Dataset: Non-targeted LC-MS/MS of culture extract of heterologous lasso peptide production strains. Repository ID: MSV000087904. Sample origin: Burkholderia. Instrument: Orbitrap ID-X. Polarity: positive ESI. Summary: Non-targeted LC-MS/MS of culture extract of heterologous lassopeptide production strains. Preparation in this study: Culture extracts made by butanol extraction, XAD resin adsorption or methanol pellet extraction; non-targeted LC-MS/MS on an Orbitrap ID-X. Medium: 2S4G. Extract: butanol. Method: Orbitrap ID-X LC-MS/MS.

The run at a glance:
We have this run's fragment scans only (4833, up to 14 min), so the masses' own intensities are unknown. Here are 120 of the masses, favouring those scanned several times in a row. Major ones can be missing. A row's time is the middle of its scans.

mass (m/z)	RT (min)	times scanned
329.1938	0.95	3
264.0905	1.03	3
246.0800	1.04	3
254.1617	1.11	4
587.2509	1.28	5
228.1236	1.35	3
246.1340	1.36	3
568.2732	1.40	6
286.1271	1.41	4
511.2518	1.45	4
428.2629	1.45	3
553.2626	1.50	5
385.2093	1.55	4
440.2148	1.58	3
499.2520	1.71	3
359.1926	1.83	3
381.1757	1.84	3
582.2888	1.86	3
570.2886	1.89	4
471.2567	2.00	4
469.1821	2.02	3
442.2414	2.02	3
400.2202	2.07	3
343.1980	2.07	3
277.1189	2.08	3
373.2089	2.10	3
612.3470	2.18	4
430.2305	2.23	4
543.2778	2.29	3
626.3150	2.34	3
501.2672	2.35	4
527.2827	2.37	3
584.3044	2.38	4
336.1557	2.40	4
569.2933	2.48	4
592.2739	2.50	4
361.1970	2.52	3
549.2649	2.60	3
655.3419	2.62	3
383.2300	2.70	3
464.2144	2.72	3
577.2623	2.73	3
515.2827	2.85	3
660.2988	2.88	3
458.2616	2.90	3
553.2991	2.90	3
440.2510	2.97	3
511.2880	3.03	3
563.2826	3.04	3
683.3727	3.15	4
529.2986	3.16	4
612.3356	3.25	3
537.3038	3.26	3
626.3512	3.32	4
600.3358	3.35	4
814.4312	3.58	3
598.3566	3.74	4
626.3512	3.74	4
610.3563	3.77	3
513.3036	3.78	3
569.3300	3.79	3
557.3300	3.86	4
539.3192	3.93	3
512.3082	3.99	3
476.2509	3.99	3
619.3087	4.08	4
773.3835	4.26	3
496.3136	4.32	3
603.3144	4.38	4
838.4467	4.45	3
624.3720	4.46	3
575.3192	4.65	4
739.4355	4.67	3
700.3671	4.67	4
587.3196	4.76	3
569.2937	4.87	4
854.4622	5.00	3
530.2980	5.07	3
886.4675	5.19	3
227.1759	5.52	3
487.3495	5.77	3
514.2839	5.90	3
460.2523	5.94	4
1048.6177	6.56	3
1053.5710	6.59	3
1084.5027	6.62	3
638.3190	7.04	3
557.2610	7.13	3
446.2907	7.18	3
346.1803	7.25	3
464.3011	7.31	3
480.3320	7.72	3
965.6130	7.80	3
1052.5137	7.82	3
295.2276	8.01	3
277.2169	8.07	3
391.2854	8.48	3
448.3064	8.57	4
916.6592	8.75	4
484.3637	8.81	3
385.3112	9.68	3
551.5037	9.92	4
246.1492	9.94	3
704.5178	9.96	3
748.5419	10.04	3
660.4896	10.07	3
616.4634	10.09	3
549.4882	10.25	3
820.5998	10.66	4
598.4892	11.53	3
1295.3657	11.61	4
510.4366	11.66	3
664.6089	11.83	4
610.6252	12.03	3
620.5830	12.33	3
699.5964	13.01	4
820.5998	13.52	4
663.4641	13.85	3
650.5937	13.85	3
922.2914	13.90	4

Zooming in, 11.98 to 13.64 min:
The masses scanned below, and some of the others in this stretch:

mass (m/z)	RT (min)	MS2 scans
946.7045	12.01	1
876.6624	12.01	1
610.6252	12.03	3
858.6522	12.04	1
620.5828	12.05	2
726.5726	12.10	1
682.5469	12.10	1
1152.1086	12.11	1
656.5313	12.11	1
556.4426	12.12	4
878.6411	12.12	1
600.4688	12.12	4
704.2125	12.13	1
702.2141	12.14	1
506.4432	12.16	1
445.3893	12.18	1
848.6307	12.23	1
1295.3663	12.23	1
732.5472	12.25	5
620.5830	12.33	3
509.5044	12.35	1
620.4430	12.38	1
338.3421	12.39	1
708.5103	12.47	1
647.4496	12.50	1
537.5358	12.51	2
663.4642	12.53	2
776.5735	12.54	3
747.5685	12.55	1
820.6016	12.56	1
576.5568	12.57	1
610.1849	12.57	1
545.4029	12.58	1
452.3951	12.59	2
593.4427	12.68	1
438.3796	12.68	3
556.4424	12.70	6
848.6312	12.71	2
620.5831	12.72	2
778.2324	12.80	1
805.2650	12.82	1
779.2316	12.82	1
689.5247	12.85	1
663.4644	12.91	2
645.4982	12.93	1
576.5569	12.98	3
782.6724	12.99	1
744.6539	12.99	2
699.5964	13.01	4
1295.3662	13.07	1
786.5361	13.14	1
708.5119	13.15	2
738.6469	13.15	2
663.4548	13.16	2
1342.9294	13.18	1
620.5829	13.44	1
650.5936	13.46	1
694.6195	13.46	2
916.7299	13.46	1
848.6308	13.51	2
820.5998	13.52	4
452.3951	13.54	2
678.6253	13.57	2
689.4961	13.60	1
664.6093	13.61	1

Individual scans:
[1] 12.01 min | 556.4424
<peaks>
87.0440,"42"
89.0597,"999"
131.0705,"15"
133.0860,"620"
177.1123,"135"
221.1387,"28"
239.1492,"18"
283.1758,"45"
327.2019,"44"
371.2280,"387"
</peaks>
[M+NH4]+ of C28H58O9; probably Octaethylene glycol monododecyl ether, CCCCCCCCCCCCOCCOCCOCCOCCOCCOCCOCCOCCO or a near isomer.
Fragment ions: 371.2280: C16H35O9+ (C12H27N lost); 327.2019: C14H31O8+; 283.1758: C12H27O7+; 177.1123: C8H17O4+; 133.0860: C6H13O3+; 89.0597: C4H9O2+; 87.0440: C4H7O2+

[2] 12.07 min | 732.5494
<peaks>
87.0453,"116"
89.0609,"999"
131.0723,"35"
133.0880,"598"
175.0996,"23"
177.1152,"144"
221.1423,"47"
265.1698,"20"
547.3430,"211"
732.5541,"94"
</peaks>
Best ion formula, uncertain: C36H78NO13+. A better scan would help confirm this.

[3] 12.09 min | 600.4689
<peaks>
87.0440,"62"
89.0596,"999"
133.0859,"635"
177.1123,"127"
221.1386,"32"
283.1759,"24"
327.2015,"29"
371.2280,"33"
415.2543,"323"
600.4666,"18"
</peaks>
[M+NH4]+ of C30H62O10; probably Polidocanol, CCCCCCCCCCCCOCCOCCOCCOCCOCCOCCOCCOCCOCCO or a near isomer.
Fragment ions: 600.4666: precursor; 415.2543: C18H39O10+ (C12H27N lost); 177.1123: C8H17O4+; 133.0859: C6H13O3+; 89.0596: C4H9O2+; 87.0440: C4H7O2+

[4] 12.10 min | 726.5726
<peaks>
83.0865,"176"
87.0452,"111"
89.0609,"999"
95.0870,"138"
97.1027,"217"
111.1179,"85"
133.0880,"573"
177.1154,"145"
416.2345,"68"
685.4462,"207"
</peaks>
Ion formula C38H80NO11+; adduct and structure open. A better scan would help confirm this.

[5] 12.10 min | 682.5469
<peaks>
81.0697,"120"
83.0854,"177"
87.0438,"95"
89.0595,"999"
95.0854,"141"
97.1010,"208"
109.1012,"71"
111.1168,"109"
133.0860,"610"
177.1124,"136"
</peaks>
[M+NH4]+ of C36H72O10; a weak lead is CCCCCCCCC=CCCCCCCCCOCCOCCOCCOCCOCCOCCOCCOCCOCCO or something close to it.
Fragment ions: 111.1168: C8H15+; 109.1012: C8H13+; 97.1010: C7H13+; 95.0854: C7H11+; 87.0438: C4H7O2+; 83.0854: C6H11+; 81.0697: C6H9+

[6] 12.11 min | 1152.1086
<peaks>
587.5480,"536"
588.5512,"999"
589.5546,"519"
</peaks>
Ion formula C72H144N4NaO4+; adduct and structure open. This ion alone may not settle the call. Some main peaks are unassigned, so the spectrum may be mixed.

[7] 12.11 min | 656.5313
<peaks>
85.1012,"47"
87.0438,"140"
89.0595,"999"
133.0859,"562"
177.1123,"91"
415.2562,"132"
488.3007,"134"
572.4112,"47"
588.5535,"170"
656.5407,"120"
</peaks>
Likely formula C34H70O10 ([M+NH4]+, ion C34H74NO10+).
Fragment ions: 87.0438: C4H7O2+; 85.1012: C6H13+
Structure candidates for C34H70O10 [M+NH4]+, most likely first: CCCCCCCCCCCCCCCCOCCOCCOCCOCCOCCOCCOCCOCCOCCO, p=24%; something else, p=76%

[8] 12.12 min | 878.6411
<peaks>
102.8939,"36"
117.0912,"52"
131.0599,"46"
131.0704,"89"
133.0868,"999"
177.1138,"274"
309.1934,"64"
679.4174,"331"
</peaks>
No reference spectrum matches. No formula scored well. By mass alone: 131.0704 C6H11O3+, 117.0912 C6H13O2+.

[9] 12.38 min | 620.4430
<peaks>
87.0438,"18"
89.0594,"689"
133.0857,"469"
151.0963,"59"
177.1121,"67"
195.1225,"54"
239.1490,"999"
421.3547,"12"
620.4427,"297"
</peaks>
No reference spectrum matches. No formula scored well. By mass alone: 133.0857 C6H13O3+, 89.0594 C4H9O2+.

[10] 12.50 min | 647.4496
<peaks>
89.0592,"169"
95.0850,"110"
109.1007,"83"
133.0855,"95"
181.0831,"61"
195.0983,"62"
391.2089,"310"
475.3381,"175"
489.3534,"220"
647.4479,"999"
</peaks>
Best ion formula, uncertain: C36H64NaO8+.
Fragment ions: 647.4479: precursor; 489.3534: C28H50NaO5+ (C8H14O3 lost); 475.3381: C27H48NaO5+ (C9H16O3 lost); 391.2089: C20H32NaO6+; 181.0831: C8H14NaO3+; 109.1007: C8H13+; 95.0850: C7H11+

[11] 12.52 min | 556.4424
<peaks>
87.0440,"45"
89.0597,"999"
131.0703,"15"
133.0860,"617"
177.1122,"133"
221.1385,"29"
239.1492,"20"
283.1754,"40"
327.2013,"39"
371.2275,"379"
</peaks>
[M+NH4]+ of C28H58O9; probably Octaethylene glycol monododecyl ether, CCCCCCCCCCCCOCCOCCOCCOCCOCCOCCOCCOCCO or a near isomer.
Fragment ions: 371.2275: C16H35O9+ (C12H27N lost); 283.1754: C12H27O7+; 177.1122: C8H17O4+; 133.0860: C6H13O3+; 89.0597: C4H9O2+; 87.0440: C4H7O2+

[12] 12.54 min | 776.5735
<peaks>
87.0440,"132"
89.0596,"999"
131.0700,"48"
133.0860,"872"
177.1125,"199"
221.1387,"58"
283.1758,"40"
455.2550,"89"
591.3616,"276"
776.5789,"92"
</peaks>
Best ion formula, uncertain: C38H82NO14+.
Fragment ions: 776.5789: precursor; 221.1387: C10H21O5+; 177.1125: C8H17O4+; 133.0860: C6H13O3+; 131.0700: C6H11O3+; 89.0596: C4H9O2+; 87.0440: C4H7O2+
Structure candidates for C38H78O14 [M+NH4]+, most likely first: CCCCCCCCCCCCOCCOCCOCCOCCOCCOCCOCCOCCOCCOCCOCCOCCOCCO, p=42%; something else, p=58%

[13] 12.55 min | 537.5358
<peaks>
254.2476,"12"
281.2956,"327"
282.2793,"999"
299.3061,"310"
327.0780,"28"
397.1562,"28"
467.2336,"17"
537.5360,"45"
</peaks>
[M+H]+ of C34H68N2O2; probably N-[2-(hexadecanoylamino)ethyl]hexadecanamide, CCCCCCCCCCCCCCCC(=O)NCCNC(=O)CCCCCCCCCCCCCCC or a near isomer.
Fragment ions: 537.5360: precursor; 299.3061: C18H39N2O+; 282.2793: C18H36NO+; 281.2956: C18H37N2+

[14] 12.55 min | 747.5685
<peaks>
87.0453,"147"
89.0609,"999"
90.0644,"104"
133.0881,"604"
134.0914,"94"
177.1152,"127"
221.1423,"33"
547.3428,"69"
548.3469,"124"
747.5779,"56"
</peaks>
Best ion formula, uncertain: C37H80NO13+. The selected precursor is its M+1 isotope peak.

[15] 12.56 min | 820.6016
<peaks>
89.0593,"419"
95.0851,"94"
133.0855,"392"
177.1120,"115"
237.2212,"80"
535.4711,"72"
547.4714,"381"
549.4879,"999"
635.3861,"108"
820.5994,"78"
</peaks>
Best ion formula, uncertain: C40H86NO15+. The call may need more than this one scan.

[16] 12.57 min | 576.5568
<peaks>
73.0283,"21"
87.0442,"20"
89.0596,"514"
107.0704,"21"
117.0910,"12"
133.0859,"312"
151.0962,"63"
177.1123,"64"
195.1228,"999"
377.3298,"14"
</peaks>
Likely formula C34H70O5 ([M+NH4]+, ion C34H74NO5+).
Fragment ions: 195.1228: C8H19O5+; 151.0962: C6H15O4+
Structure candidates for C34H70O5 [M+NH4]+, most likely first: CCCCCCCCCCCCCCCCCCCCCCCCCCOCCOCCOCCOCCO (in silico), p=17%; CCCCCCCCCCCCCOCCOCCOCCOCCOCCCCCCCCCCCCC, p=7%; something else, p=76%

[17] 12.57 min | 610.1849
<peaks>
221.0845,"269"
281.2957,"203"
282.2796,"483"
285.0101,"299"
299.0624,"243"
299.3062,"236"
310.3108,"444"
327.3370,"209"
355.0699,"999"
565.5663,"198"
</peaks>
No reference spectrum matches. No formula scored well.

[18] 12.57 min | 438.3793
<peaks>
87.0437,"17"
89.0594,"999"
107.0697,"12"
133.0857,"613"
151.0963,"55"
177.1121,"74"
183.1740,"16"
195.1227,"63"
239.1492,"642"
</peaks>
Likely formula C23H48O6 ([M+NH4]+, ion C23H52NO6+).
Fragment ions: 239.1492: C10H23O6+ (C13H29N lost); 195.1227: C8H19O5+; 151.0963: C6H15O4+
Structure candidates for C23H48O6 [M+NH4]+, most likely first: 2-[2-[2-[2-(2-tridecoxyethoxy)ethoxy]ethoxy]ethoxy]ethanol, CCCCCCCCCCCCCOCCOCCOCCOCCOCCO, p=20%; CCCCCCCCCCCC(C)OCCOCCOCCOCCOCCO (in silico), p=11%; something else, p=69%

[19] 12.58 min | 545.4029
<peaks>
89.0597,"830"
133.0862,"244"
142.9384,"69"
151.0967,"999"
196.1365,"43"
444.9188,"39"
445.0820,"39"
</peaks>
[M+Na]+ of C28H58O8; a weak lead is CCCCCCCCCCCCCCOCCOCCOCCOCCOCCOCCOCCO or something close to it. This ion alone may not settle the call.
Fragment ions: 151.0967: C6H15O4+

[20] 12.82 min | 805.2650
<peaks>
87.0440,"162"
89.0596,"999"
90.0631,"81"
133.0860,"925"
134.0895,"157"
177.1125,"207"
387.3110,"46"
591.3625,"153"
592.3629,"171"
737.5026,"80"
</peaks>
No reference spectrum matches. No formula scored well. By mass alone: 133.0860 C6H13O3+, 89.0596 C4H9O2+, 87.0440 C4H7O2+.

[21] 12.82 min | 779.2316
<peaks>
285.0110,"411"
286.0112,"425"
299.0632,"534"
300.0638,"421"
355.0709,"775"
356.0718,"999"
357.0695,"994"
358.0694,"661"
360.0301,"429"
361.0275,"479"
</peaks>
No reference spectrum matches. No formula scored well.

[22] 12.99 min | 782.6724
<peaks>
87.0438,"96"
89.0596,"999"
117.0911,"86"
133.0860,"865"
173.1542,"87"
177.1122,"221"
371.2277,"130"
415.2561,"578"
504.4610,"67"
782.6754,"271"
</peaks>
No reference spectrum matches. No formula scored well. By mass alone: 173.1542 C10H21O2+, 133.0860 C6H13O3+, 117.0911 C6H13O2+, 89.0596 C4H9O2+, 87.0438 C4H7O2+.

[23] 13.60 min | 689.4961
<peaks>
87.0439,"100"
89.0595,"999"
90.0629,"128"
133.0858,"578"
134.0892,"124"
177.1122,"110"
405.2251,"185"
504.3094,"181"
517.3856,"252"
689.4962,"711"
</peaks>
Best ion formula, uncertain: C39H70NaO8+. The call may need more than this one scan.
Fragment ions: 689.4962: precursor; 517.3856: C30H54NaO5+ (C9H16O3 lost); 405.2251: C21H34NaO6+; 87.0439: C4H7O2+

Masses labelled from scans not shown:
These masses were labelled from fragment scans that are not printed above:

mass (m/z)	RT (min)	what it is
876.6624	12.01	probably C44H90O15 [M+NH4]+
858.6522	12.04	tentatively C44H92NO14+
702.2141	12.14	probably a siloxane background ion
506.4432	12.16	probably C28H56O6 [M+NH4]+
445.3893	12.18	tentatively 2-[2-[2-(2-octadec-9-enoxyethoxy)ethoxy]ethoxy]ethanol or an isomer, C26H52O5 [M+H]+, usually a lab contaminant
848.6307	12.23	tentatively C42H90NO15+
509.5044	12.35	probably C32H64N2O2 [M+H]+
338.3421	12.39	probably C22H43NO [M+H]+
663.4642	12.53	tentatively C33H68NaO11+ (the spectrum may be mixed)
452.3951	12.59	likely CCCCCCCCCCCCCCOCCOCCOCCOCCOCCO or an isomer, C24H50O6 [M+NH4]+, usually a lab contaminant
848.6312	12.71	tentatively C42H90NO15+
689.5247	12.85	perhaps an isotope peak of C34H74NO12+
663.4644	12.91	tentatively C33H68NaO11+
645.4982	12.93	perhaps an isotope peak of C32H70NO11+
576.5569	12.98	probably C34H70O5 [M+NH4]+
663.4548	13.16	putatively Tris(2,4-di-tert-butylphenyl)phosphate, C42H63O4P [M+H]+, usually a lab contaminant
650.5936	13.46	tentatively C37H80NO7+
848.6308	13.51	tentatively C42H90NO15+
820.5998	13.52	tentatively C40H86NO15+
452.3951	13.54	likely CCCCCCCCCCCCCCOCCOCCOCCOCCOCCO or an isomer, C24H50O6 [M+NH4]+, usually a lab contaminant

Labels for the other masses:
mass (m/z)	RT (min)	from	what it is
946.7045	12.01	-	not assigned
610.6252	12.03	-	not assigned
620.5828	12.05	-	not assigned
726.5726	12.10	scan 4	probably C38H80NO11+
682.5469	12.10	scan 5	tentatively CCCCCCCCC=CCCCCCCCCOCCOCCOCCOCCOCCOCCOCCOCCOCCO or an isomer, C36H72O10 [M+NH4]+, usually a lab contaminant
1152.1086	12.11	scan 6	probably C72H144N4NaO4+ (the spectrum may be mixed)
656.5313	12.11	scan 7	probably C34H70O10 [M+NH4]+
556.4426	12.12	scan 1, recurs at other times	likely Octaethylene glycol monododecyl ether or an isomer, C28H58O9 [M+NH4]+, usually a lab contaminant (perhaps background, or a peak's tail)
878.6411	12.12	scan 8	not assigned
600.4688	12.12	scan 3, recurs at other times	likely Polidocanol or an isomer, C30H62O10 [M+NH4]+, usually a lab contaminant (perhaps background, or a peak's tail)
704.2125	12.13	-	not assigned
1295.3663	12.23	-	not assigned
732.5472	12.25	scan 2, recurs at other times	tentatively C36H78NO13+ (perhaps background, or a peak's tail)
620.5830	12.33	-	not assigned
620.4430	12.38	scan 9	not assigned
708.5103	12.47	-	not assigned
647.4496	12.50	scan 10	tentatively C36H64NaO8+
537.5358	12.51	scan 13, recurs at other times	likely N-[2-(hexadecanoylamino)ethyl]hexadecanamide or an isomer, C34H68N2O2 [M+H]+, usually a lab contaminant (perhaps background, or a peak's tail)
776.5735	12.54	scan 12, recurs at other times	tentatively C38H82NO14+ (perhaps background, or a peak's tail)
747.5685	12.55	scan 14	perhaps an isotope peak of C37H80NO13+
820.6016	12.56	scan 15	tentatively C40H86NO15+
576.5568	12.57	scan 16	probably C34H70O5 [M+NH4]+
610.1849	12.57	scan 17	not assigned
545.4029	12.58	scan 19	tentatively CCCCCCCCCCCCCCOCCOCCOCCOCCOCCOCCOCCO or an isomer, C28H58O8 [M+Na]+, usually a lab contaminant
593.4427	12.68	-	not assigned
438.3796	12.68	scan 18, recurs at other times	probably C23H48O6 [M+NH4]+ (perhaps background, or a peak's tail)
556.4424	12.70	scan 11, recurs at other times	likely Octaethylene glycol monododecyl ether or an isomer, C28H58O9 [M+NH4]+, usually a lab contaminant (perhaps background, or a peak's tail)
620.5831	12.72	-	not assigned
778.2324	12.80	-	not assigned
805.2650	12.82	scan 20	not assigned
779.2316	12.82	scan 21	not assigned
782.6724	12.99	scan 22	not assigned
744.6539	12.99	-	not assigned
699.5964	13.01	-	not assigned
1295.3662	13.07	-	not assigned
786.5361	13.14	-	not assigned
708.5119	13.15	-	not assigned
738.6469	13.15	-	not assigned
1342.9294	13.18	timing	probably [2M+NH4]+ of the molecule that gives 663.4548 (putatively Tris(2,4-di-tert-butylphenyl)phosphate), usually a lab contaminant
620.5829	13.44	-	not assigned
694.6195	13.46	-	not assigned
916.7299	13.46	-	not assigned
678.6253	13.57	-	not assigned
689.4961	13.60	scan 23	tentatively C39H70NaO8+
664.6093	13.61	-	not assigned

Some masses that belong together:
- At 13.16 min, 2 masses probably come from one molecule, putatively Tris(2,4-di-tert-butylphenyl)phosphate (C42H63O4P), usually a lab contaminant: 663.4548 [M+H]+ and 1342.9294 [2M+NH4]+.